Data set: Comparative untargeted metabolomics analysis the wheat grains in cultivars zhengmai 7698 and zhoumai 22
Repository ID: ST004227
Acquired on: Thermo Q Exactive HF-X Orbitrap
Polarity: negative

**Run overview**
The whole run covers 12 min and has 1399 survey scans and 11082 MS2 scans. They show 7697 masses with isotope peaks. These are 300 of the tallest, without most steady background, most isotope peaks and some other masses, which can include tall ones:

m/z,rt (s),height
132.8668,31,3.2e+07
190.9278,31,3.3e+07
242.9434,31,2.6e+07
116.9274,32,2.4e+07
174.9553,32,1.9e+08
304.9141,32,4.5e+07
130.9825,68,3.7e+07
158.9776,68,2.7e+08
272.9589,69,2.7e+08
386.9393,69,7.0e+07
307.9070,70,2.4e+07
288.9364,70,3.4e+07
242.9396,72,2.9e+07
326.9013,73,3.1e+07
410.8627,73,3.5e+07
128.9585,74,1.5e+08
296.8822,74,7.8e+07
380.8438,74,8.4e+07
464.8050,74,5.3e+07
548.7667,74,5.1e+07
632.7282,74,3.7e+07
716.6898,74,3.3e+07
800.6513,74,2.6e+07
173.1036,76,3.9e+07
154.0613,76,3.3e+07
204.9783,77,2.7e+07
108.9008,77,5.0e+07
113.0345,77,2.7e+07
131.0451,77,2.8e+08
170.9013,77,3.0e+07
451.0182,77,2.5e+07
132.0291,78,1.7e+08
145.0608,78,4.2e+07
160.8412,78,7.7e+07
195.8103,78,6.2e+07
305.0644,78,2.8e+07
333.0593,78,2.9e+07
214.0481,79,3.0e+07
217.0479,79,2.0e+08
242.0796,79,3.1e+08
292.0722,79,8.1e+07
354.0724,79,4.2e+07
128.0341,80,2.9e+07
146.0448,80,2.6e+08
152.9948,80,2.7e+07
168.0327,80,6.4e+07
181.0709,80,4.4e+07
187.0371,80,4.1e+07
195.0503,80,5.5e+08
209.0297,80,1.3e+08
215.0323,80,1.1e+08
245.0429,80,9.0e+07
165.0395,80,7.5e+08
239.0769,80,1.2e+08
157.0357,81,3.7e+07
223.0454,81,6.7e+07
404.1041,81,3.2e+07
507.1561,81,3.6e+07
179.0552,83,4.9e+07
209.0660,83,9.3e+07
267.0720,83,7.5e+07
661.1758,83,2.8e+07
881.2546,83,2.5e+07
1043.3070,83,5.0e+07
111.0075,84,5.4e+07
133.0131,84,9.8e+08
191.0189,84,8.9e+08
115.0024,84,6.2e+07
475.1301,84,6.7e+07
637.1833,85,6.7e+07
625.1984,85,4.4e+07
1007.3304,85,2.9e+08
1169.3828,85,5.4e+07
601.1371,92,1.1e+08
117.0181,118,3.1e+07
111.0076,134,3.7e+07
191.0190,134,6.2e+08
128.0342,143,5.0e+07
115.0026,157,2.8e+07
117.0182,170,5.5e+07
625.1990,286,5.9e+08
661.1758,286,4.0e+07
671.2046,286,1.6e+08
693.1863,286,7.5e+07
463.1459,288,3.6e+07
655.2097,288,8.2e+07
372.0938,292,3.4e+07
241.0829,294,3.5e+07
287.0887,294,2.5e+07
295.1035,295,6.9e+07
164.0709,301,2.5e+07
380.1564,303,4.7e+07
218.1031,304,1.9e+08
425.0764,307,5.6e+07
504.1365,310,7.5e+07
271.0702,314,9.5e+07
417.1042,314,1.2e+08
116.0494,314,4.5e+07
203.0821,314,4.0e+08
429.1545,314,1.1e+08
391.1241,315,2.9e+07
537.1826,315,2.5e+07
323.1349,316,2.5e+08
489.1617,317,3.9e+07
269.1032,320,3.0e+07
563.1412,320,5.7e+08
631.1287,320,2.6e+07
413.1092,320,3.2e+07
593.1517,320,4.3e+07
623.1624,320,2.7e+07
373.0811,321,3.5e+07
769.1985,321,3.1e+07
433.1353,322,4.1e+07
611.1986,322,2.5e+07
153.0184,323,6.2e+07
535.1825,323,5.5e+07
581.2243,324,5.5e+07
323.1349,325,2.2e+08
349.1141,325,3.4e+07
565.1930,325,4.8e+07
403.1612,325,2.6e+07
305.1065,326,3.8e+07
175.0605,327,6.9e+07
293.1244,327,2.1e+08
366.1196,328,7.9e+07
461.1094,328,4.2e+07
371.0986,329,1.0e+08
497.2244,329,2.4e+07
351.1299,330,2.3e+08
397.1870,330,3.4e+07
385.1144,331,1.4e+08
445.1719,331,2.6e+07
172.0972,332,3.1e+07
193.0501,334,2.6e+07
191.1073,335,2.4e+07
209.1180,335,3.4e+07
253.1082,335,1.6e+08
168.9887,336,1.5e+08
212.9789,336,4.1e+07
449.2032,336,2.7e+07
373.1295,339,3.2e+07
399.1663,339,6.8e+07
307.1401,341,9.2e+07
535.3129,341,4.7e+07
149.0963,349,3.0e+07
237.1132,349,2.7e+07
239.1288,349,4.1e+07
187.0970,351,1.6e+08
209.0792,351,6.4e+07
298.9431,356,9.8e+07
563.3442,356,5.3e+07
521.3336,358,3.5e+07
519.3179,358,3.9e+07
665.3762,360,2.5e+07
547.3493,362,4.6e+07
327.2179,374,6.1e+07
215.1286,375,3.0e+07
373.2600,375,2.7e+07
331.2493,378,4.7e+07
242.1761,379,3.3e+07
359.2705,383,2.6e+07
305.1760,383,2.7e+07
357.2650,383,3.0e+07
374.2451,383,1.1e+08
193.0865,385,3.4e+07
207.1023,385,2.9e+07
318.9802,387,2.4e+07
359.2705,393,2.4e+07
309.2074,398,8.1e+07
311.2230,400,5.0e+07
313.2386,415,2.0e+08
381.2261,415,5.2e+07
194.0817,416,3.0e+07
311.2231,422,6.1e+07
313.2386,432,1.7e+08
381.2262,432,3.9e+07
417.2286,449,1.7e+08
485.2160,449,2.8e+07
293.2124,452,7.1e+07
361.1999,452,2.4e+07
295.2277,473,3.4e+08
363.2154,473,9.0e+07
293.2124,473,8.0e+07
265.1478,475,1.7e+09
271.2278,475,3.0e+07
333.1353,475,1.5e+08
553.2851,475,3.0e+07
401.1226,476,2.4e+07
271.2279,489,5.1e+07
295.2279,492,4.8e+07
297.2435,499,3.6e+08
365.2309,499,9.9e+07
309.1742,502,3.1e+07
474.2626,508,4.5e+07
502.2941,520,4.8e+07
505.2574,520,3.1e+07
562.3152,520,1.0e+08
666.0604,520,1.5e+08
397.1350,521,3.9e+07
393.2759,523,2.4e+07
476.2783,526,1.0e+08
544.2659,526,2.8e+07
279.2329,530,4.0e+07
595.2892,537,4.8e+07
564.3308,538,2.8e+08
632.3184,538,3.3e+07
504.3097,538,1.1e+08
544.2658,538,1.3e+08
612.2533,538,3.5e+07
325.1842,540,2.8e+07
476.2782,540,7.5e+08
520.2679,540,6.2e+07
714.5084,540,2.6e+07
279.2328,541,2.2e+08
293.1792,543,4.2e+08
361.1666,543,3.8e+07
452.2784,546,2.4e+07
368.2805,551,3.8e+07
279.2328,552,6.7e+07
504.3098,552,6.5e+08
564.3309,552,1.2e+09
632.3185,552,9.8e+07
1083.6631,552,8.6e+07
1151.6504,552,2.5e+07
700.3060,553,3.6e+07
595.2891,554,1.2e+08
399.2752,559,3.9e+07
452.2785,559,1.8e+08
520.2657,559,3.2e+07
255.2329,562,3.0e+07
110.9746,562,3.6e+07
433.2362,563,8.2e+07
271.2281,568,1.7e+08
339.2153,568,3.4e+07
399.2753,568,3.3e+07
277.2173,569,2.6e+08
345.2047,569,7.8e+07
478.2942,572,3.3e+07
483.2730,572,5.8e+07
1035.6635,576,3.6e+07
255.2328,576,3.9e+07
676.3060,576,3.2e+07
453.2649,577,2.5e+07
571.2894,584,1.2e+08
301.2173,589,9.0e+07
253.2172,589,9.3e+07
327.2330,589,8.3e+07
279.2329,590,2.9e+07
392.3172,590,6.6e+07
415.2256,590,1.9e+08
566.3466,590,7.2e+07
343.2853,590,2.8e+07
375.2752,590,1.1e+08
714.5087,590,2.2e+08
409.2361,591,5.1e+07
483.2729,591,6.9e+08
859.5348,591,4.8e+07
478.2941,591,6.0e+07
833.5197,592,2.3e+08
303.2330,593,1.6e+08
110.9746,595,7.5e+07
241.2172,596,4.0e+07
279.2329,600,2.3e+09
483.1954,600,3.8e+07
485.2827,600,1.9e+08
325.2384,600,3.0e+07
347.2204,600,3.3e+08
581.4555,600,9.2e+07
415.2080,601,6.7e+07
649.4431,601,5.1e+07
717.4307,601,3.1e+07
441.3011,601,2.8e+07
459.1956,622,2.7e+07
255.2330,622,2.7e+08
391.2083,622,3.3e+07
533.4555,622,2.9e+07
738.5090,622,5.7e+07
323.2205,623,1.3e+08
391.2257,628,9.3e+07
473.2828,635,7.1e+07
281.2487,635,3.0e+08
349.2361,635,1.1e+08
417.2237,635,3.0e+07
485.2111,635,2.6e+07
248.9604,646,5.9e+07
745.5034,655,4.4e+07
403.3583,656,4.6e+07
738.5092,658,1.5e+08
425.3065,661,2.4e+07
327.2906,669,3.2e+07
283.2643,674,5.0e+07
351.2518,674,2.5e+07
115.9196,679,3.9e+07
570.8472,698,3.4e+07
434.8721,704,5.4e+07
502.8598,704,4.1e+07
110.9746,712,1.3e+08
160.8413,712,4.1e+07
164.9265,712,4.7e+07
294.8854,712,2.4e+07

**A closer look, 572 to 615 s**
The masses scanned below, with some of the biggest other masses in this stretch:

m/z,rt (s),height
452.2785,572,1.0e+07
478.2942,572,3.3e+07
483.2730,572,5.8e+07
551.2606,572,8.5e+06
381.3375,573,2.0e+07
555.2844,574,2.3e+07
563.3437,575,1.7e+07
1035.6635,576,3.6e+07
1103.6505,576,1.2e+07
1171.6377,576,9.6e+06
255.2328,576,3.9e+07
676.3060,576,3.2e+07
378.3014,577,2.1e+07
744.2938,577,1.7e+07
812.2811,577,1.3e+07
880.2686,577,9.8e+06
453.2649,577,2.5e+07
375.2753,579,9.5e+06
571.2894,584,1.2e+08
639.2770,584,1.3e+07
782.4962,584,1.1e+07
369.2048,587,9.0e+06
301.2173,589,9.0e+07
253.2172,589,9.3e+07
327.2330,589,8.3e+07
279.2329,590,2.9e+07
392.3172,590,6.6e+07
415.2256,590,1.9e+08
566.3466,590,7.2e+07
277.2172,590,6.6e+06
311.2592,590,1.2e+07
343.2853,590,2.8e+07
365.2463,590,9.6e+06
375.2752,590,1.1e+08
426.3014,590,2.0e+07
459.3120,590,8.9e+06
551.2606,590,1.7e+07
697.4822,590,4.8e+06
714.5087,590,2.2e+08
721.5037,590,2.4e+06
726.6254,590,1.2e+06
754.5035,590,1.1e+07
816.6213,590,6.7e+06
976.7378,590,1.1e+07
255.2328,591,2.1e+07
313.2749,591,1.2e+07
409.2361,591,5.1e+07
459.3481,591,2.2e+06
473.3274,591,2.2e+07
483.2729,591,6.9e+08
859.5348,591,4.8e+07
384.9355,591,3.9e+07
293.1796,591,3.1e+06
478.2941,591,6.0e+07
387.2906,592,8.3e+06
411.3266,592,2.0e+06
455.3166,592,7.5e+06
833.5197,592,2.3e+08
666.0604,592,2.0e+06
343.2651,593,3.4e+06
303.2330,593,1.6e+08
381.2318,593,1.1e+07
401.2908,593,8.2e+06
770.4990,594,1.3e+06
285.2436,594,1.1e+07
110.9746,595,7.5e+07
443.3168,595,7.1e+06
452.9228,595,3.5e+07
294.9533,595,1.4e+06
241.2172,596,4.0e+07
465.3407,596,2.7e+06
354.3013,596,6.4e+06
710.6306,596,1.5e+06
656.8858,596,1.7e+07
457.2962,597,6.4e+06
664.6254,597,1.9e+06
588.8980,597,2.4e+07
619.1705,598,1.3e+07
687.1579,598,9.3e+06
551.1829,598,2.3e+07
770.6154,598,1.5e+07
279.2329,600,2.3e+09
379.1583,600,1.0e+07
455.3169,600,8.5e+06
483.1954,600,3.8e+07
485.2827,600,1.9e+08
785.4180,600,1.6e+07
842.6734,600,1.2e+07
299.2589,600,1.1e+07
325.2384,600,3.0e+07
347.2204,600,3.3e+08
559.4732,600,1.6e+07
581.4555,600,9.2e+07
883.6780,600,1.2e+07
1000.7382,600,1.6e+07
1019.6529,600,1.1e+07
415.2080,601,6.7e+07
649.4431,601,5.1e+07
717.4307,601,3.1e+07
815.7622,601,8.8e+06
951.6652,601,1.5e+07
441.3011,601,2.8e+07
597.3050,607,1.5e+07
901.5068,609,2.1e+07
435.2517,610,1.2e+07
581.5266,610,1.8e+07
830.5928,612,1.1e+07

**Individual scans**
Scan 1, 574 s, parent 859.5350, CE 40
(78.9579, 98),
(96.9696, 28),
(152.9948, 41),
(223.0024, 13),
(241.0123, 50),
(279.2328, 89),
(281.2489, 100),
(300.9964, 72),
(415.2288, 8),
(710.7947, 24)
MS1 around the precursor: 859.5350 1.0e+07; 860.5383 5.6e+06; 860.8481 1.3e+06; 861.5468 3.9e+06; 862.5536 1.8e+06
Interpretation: The ion is C45H80O13P-. Class: Glycerophospholipids.
Peak formulas, by exact mass: m/z 152.9948 C3H6O5P-; m/z 96.9696 H2O4P-; m/z 78.9579 O3P-

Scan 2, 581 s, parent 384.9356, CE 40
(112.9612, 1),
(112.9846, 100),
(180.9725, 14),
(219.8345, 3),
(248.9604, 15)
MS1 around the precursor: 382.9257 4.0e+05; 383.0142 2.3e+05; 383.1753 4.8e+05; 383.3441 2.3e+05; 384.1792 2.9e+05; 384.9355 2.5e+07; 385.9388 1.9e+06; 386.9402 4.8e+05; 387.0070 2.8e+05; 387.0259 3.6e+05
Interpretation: Likely salt cluster ion: C6O6F9Na2-.

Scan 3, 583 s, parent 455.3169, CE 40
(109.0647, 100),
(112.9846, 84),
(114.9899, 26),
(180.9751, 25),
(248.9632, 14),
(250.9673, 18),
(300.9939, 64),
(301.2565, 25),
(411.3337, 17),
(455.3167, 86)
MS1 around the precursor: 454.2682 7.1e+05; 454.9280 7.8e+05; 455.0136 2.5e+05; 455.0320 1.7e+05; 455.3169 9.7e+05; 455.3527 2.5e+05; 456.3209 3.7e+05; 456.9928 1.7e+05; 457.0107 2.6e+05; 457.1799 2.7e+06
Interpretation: The ion is C29H43O4-. A better scan would help confirm this. The spectrum may be mixed.

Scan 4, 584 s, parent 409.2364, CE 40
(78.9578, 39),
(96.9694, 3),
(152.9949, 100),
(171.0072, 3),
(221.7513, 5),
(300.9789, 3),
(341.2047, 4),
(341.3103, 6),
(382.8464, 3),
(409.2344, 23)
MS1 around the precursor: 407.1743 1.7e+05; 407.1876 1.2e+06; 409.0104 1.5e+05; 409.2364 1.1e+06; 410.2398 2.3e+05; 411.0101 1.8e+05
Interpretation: Likely the lipid LPA 16:0 (C19H39O7P, [M-H]-).
Peak formulas, by exact mass: m/z 409.2344 C19H38O7P- precursor; m/z 152.9949 C3H6O5P-; m/z 78.9578 O3P-

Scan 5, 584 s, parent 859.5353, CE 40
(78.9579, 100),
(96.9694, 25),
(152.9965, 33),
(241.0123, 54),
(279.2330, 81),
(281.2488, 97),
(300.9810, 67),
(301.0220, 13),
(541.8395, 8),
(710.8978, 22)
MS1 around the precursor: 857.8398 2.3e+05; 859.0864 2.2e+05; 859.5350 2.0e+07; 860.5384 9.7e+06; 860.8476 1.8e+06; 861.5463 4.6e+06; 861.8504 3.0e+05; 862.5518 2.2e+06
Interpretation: C45H80O13P-; most likely C45H81O13P as [M-H]-. No structure assigned.

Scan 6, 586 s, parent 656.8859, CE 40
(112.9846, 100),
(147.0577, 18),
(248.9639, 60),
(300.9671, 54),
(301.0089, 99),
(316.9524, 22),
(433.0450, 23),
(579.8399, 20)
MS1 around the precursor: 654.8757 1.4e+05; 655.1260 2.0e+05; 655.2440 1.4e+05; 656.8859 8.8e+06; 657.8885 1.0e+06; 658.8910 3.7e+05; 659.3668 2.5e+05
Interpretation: Likely inorganic or metal-containing ion.

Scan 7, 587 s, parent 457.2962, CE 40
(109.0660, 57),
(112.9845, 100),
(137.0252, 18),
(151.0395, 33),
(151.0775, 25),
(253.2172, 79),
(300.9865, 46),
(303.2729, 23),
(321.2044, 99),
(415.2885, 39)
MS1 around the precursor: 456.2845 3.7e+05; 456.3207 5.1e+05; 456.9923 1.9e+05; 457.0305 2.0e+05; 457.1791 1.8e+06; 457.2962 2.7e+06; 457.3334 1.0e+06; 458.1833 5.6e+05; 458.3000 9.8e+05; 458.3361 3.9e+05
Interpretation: Unknown. The spectrum may be mixed.

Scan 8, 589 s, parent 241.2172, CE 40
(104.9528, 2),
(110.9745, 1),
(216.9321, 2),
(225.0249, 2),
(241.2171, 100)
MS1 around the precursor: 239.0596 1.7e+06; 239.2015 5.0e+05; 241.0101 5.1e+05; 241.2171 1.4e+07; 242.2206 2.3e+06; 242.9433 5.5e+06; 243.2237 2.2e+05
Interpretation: Best ion formula, uncertain: C15H29O2-.

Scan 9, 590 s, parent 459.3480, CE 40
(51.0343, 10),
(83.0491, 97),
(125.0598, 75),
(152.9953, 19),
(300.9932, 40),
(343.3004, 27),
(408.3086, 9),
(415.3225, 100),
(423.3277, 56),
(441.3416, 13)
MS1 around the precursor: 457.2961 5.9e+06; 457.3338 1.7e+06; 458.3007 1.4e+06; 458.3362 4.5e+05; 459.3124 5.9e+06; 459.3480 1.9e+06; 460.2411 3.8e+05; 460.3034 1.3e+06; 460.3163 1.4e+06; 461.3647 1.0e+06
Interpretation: C29H47O4-; most likely C29H48O4 as [M-H]-. No structure assigned. The spectrum may be mixed.

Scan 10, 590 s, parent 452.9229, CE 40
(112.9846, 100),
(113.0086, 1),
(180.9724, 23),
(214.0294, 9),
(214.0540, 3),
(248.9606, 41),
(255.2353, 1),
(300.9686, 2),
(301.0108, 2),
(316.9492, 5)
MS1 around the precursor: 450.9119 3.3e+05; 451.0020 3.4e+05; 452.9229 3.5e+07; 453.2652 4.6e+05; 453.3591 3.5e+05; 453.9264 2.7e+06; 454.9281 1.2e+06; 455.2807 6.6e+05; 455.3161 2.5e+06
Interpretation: Likely inorganic or metal-containing ion.

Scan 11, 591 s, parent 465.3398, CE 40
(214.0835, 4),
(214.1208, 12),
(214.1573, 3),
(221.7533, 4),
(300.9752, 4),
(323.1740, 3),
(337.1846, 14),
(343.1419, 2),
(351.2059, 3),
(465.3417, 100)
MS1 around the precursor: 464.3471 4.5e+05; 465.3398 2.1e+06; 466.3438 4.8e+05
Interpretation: Best ion formula, uncertain: C28H47O5-. What was isolated is the M+2 isotope of that ion.

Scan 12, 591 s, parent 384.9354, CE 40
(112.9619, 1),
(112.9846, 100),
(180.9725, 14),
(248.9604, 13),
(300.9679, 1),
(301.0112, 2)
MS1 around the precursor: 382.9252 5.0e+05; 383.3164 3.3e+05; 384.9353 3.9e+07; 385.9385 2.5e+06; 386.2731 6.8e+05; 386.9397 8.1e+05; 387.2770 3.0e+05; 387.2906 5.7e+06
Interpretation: Likely salt cluster ion: C6O6F9Na2-.

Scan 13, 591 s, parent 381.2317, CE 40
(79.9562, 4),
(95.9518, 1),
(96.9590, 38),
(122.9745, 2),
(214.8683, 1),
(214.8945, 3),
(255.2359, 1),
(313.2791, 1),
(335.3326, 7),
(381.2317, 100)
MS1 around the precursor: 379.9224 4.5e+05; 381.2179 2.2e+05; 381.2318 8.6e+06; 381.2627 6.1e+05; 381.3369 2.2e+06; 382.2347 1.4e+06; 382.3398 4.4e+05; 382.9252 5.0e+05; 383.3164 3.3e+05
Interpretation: Ranked ion formulas (unconfirmed): C18H37O6S- 0.34.

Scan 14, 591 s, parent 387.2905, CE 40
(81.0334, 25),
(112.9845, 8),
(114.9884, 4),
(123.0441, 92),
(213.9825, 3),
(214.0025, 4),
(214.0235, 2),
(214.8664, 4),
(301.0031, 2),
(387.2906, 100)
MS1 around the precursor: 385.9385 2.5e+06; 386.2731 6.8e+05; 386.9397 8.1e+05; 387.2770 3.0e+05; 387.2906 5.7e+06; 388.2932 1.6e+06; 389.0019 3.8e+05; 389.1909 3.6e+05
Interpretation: Ranked ion formulas (unconfirmed): C25H39O3- 0.46.

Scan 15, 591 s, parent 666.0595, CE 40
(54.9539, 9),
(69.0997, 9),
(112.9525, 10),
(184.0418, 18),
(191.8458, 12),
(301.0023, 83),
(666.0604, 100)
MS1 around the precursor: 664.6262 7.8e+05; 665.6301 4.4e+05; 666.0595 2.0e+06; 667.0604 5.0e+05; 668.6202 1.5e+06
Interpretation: Unassigned.

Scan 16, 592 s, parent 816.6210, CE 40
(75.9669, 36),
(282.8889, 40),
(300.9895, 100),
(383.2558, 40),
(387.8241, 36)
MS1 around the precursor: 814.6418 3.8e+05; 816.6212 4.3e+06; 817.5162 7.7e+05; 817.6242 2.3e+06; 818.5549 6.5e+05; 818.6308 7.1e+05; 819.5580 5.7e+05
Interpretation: Best ion formula, uncertain: C45H86NO11-. This ion alone may not settle the call. Some main peaks are unassigned, so the spectrum may be mixed.

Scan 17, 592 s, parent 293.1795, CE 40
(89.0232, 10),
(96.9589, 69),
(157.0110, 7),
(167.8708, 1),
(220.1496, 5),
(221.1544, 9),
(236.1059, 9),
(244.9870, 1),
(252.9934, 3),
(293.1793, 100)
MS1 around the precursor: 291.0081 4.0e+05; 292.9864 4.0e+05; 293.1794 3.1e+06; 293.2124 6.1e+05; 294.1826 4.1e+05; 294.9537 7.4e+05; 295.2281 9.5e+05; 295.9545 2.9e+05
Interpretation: Ranked ion formulas (unconfirmed): C14H29O4S- 0.48. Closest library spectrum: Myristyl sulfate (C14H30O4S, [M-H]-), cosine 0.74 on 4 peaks; too weak to name it.

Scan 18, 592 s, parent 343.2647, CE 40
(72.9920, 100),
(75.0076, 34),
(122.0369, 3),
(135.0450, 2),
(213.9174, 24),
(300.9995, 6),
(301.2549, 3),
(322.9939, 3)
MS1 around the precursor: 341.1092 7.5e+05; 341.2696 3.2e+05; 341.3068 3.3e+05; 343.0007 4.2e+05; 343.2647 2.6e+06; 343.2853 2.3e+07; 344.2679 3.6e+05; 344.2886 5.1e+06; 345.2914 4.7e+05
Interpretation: Best ion formula, uncertain: C23H35O2-. This ion alone may not settle the call. The spectrum may be mixed.

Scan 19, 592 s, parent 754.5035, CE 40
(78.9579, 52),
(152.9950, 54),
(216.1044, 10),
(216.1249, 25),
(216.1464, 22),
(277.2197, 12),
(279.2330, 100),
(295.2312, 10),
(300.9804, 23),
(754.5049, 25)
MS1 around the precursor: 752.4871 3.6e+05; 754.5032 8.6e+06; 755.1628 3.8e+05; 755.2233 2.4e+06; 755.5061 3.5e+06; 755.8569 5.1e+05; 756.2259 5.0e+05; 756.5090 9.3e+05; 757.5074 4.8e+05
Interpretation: Best ion formula, uncertain: C41H73NO9P-.

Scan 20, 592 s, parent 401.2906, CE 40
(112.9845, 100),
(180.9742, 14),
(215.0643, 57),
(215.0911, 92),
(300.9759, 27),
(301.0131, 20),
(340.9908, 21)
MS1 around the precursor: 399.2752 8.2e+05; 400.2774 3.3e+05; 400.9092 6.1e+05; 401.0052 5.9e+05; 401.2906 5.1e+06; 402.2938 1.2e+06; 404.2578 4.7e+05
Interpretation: Best ion formula, uncertain: C22H41O6-. A better scan would help confirm this. Some main peaks are unassigned, so the spectrum may be mixed.

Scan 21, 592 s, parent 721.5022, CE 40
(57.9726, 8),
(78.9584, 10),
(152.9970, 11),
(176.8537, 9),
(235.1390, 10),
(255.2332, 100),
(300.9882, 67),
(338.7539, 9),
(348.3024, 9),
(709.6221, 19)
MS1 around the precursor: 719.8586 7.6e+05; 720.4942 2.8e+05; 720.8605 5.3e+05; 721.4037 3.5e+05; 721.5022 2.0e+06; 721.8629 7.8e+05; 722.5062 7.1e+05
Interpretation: Best ion formula, uncertain: C38H74O10P-.

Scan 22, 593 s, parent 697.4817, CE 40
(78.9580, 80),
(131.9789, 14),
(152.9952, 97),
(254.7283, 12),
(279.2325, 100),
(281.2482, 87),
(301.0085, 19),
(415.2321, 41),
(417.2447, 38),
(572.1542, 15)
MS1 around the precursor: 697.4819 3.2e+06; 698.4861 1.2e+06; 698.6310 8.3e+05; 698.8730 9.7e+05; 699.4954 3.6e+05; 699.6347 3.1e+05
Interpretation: [M-H]- of PA 18:1_18:2, C39H71O8P (rule-based lipid annotation).
Peak formulas, by exact mass: m/z 152.9952 C3H6O5P-; m/z 78.9580 O3P-

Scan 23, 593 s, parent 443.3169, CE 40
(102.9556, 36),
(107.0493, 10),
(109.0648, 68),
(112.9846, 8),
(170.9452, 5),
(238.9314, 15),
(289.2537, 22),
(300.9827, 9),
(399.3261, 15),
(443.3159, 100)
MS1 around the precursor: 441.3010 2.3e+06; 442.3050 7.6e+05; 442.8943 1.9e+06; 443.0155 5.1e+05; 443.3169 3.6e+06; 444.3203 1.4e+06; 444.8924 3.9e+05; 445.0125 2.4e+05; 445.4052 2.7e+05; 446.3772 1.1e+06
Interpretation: C28H43O4-; most likely C28H44O4 as [M-H]-. No structure assigned.

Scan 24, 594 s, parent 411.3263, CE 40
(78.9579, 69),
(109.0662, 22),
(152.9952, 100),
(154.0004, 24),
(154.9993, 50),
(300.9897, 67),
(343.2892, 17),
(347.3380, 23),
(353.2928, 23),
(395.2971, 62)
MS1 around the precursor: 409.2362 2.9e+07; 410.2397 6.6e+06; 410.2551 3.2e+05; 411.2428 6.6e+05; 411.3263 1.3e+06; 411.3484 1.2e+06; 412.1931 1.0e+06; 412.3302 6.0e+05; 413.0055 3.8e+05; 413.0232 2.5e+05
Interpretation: Best ion formula, uncertain: C28H43O2-. The spectrum may be mixed.

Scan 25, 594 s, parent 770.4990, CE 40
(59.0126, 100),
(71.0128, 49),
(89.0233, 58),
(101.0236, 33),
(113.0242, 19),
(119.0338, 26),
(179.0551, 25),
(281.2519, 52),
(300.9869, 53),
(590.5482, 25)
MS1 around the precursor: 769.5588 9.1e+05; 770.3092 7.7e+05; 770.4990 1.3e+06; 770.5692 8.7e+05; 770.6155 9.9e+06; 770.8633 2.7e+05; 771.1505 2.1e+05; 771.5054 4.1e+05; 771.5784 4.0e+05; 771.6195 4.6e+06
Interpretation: No confident match or formula. The spectrum may be mixed.

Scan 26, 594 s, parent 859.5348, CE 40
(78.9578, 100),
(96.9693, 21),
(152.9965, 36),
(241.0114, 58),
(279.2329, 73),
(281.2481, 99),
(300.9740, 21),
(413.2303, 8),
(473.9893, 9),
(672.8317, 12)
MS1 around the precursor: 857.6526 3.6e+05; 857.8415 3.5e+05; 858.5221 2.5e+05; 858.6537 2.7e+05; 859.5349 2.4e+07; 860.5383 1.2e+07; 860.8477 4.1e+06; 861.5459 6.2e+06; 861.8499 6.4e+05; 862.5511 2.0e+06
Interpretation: Level 3: PI 18:1_18:2 | C45H81O13P | [M-H]-. Chain lengths come from the fragments; sn-positions and double-bond positions are open.
Peak formulas, by exact mass: m/z 413.2303 C25H33O5-; m/z 300.9740 C10H6O9P-; m/z 241.0114 C6H10O8P-; m/z 96.9693 H2O4P-; m/z 78.9578 O3P-

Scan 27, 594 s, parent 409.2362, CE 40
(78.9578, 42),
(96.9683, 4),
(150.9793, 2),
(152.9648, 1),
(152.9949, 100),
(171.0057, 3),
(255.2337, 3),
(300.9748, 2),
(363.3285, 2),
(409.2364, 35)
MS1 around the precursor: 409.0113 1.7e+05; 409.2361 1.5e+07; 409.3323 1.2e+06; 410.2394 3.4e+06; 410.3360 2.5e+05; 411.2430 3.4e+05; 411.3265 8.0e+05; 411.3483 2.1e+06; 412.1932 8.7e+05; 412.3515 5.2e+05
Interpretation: Likely the lipid LPA 16:0 (C19H39O7P, [M-H]-).
Peak formulas, by exact mass: m/z 409.2364 C19H38O7P- precursor; m/z 152.9949 C3H6O5P-; m/z 96.9683 H2O4P-; m/z 78.9578 O3P-

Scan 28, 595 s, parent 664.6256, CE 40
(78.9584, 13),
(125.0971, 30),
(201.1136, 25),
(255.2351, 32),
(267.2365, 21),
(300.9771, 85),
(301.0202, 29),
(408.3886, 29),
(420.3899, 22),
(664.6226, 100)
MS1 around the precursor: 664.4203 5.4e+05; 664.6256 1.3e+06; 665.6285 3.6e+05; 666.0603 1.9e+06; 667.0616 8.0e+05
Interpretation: Best ion formula, uncertain: C42H82NO4-. A better scan would help confirm this.

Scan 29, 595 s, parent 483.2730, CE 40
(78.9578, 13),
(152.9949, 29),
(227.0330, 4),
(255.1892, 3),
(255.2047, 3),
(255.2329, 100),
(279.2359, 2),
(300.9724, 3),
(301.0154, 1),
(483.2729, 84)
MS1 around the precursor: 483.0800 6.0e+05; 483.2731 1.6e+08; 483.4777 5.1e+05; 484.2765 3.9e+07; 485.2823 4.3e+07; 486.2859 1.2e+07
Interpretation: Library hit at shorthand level: LPG 16:0 | C22H45O9P | [M-H]-. Compound class: lysophosphatidylglycerol.
Peak formulas, by exact mass: m/z 483.2729 C22H44O9P- precursor; m/z 152.9949 C3H6O5P-; m/z 78.9578 O3P-

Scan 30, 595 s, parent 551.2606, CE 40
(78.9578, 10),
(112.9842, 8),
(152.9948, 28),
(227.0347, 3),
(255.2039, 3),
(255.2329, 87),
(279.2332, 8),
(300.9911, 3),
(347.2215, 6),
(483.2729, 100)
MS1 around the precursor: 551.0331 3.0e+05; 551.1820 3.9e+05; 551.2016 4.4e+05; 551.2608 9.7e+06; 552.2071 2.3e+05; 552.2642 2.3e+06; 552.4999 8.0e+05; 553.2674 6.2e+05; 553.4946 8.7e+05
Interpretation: Elutes with scan 29, and the two masses fit one molecule, C22H45O9P, as [M-H]- there and [M-H+HCOONa]- here. So this ion is probably C23H45NaO11P-.

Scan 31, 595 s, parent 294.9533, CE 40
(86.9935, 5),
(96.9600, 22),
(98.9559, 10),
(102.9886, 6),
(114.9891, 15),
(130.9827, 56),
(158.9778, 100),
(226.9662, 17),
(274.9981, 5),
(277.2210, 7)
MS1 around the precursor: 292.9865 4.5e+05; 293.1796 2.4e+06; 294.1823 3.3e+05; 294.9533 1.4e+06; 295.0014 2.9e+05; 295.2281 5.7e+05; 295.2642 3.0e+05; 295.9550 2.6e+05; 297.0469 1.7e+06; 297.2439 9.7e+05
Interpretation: Likely inorganic or metal-containing ion.

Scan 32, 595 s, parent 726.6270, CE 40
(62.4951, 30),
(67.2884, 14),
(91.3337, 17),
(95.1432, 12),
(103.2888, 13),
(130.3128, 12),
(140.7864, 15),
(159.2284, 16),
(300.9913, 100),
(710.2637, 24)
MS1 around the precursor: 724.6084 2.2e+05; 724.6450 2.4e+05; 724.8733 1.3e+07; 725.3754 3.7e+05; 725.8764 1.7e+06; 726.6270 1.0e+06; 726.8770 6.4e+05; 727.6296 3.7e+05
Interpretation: Best ion formula, uncertain: C43H84NO7-. This ion alone may not settle the call. Some main peaks are unassigned, so the spectrum may be mixed.

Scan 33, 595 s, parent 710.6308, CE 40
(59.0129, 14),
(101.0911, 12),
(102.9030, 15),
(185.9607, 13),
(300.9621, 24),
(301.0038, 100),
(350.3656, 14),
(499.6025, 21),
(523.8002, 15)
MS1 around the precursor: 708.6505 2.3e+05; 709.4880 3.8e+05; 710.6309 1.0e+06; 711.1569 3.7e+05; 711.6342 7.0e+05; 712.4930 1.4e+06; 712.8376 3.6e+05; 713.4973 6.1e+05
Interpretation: Best ion formula, uncertain: C43H84NO6-. This ion alone may not settle the call.

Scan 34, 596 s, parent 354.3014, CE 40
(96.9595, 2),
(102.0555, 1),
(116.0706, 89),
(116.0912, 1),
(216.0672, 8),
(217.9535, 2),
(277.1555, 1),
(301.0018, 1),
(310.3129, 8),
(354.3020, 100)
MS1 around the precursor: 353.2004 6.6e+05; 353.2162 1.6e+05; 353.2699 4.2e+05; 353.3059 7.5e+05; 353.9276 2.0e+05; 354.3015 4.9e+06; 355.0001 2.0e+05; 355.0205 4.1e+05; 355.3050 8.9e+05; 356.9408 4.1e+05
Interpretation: Ranked ion formulas (unconfirmed): C21H40NO3- 0.87. If right, neutral C21H41NO3, [M-H]-.

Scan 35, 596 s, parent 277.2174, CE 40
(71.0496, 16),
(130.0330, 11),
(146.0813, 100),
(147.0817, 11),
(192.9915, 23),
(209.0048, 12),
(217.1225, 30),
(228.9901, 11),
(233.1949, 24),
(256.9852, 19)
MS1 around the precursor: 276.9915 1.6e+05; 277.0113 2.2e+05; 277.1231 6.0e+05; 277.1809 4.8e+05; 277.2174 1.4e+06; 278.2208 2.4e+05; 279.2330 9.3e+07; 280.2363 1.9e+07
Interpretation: Unknown. The spectrum may be mixed.

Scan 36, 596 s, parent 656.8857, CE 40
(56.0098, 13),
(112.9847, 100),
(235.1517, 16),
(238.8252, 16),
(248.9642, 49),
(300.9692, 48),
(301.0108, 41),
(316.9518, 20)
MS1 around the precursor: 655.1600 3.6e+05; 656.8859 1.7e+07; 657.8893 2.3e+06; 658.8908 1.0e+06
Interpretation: Likely inorganic or metal-containing ion.

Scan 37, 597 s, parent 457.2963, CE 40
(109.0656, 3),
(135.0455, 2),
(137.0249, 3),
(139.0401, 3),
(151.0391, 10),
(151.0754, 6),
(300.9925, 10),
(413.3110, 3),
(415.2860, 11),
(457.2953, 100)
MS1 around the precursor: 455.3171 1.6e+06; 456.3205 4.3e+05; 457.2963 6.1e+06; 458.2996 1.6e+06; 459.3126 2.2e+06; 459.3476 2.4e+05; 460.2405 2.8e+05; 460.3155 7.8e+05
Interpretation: Best ion formula, uncertain: C28H41O5-.

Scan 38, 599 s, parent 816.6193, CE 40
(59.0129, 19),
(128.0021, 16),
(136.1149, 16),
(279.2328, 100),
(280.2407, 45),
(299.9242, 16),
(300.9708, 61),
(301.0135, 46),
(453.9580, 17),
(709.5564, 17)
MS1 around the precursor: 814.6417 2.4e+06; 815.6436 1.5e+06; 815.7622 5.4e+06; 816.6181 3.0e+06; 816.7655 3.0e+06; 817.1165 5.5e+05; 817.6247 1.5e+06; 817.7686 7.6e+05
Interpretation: Best ion formula, uncertain: C45H86NO11-. This ion alone may not settle the call. The spectrum may be mixed.

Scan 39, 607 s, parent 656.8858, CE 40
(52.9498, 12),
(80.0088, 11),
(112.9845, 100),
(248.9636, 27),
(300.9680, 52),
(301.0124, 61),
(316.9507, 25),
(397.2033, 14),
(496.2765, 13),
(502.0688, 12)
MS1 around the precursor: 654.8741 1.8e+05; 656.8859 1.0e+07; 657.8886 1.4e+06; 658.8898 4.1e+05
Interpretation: Likely inorganic or metal-containing ion.

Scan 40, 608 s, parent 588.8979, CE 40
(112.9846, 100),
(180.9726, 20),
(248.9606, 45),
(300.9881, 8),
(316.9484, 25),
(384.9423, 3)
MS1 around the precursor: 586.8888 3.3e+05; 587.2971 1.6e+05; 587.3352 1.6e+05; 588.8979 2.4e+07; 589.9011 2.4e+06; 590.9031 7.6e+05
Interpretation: Likely inorganic or metal-containing ion.

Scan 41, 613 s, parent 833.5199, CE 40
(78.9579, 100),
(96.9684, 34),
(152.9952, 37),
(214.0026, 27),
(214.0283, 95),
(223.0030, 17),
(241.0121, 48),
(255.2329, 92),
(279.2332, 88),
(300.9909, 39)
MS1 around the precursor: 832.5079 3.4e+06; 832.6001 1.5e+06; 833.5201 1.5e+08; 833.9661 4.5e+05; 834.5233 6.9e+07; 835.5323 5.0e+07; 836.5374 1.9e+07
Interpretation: C43H78O13P-; most likely C43H79O13P as [M-H]-. No structure assigned.

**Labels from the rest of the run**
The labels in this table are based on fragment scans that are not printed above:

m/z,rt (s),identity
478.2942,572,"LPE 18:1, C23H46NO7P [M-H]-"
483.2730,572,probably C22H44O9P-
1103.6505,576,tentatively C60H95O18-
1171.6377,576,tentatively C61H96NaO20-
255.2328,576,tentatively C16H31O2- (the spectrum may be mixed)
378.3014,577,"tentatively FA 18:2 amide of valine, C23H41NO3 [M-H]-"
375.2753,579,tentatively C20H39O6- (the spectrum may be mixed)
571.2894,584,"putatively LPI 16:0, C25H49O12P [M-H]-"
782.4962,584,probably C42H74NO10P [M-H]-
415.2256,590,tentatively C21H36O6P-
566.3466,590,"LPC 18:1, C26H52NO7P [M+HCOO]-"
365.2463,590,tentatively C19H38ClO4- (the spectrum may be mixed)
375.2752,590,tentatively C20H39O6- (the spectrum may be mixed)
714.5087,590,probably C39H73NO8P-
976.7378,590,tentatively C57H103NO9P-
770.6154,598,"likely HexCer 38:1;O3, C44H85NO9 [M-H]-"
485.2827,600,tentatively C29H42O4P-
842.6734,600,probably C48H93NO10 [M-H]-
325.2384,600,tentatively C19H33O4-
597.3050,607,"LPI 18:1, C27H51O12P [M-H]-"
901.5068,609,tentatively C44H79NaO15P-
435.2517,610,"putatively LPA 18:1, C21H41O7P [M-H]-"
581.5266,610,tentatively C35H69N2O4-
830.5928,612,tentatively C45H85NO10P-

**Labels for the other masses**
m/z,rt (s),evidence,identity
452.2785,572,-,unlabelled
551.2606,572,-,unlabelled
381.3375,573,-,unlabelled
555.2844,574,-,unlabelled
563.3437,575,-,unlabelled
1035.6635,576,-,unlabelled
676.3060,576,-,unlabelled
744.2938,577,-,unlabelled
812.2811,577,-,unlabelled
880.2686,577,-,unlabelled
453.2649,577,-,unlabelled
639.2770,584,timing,probably [M-H+HCOONa]- of the molecule that gives 571.2894 (putatively LPI 16:0)
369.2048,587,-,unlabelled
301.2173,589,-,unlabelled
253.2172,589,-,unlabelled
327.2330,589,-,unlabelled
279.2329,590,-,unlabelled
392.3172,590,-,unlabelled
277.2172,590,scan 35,unlabelled
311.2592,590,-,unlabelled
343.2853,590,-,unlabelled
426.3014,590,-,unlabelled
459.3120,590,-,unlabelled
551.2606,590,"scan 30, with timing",probably [M-H+HCOONa]- of the molecule that gives 483.2729 (putatively LPG 16:0)
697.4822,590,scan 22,"PA 18:1_18:2, C39H71O8P [M-H]-"
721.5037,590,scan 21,tentatively C38H74O10P-
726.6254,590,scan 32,tentatively C43H84NO7- (the spectrum may be mixed)
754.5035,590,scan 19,tentatively C41H73NO9P-
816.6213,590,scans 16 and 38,tentatively C45H86NO11- (the spectrum may be mixed)
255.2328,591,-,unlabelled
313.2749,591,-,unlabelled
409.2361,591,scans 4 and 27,"likely LPA 16:0, C19H39O7P [M-H]-"
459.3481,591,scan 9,probably C29H48O4 [M-H]- (the spectrum may be mixed)
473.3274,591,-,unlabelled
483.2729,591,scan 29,"putatively LPG 16:0, C22H45O9P [M-H]-"
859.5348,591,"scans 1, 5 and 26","PI 18:1_18:2, C45H81O13P [M-H]-"
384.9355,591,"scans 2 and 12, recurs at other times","probably a salt cluster ion (perhaps background, or a peak's tail)"
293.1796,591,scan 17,unlabelled
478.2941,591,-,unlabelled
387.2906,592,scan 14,unlabelled
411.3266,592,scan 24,tentatively C28H43O2- (the spectrum may be mixed)
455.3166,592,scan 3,probably C29H43O4- (the spectrum may be mixed)
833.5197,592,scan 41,probably C43H79O13P [M-H]-
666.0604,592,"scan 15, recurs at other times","unlabelled (perhaps background, or a peak's tail)"
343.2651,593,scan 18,tentatively C23H35O2- (the spectrum may be mixed)
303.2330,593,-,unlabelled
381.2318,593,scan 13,unlabelled
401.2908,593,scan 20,tentatively C22H41O6- (the spectrum may be mixed)
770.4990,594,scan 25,unlabelled
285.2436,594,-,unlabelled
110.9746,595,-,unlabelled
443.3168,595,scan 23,probably C28H44O4 [M-H]-
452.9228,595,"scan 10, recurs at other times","probably an inorganic or metal-containing ion (perhaps background, or a peak's tail)"
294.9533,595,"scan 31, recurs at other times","probably an inorganic or metal-containing ion (perhaps background, or a peak's tail)"
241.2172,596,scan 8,tentatively C15H29O2-
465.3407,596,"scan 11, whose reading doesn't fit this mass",unlabelled
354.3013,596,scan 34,unlabelled
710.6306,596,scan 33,tentatively C43H84NO6-
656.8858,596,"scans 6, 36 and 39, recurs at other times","probably an inorganic or metal-containing ion (perhaps background, or a peak's tail)"
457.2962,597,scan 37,tentatively C28H41O5-
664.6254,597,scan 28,tentatively C42H82NO4-
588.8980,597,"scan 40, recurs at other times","probably an inorganic or metal-containing ion (perhaps background, or a peak's tail)"
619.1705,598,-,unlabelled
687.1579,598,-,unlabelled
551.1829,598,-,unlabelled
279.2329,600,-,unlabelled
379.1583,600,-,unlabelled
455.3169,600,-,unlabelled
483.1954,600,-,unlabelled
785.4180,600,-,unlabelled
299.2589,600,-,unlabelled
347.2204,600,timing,probably [M-H+HCOONa]- of the molecule that gives 325.2384 (tentatively C18H32O2)
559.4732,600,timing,probably [2M-H]- of the molecule that gives 325.2384 (tentatively C18H32O2)
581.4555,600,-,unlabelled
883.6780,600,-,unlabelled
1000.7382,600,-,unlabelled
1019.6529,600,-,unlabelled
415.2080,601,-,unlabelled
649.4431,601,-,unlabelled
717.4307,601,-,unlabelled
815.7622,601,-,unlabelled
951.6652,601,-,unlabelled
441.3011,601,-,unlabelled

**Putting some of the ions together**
- At 584 s, 2 masses probably come from one molecule, putatively LPI 16:0 (C25H49O12P): 571.2894 [M-H]- and 639.2770 [M-H+HCOONa]-.
- At 591 s, 2 masses probably come from one molecule, putatively LPG 16:0 (C22H45O9P): 483.2729 [M-H]- and 551.2606 [M-H+HCOONa]-.
- At 600 s, 3 masses probably come from one molecule, C18H32O2: 325.2384 [M+HCOO]-, 347.2204 [M-H+HCOONa]- and 559.4732 [2M-H]-.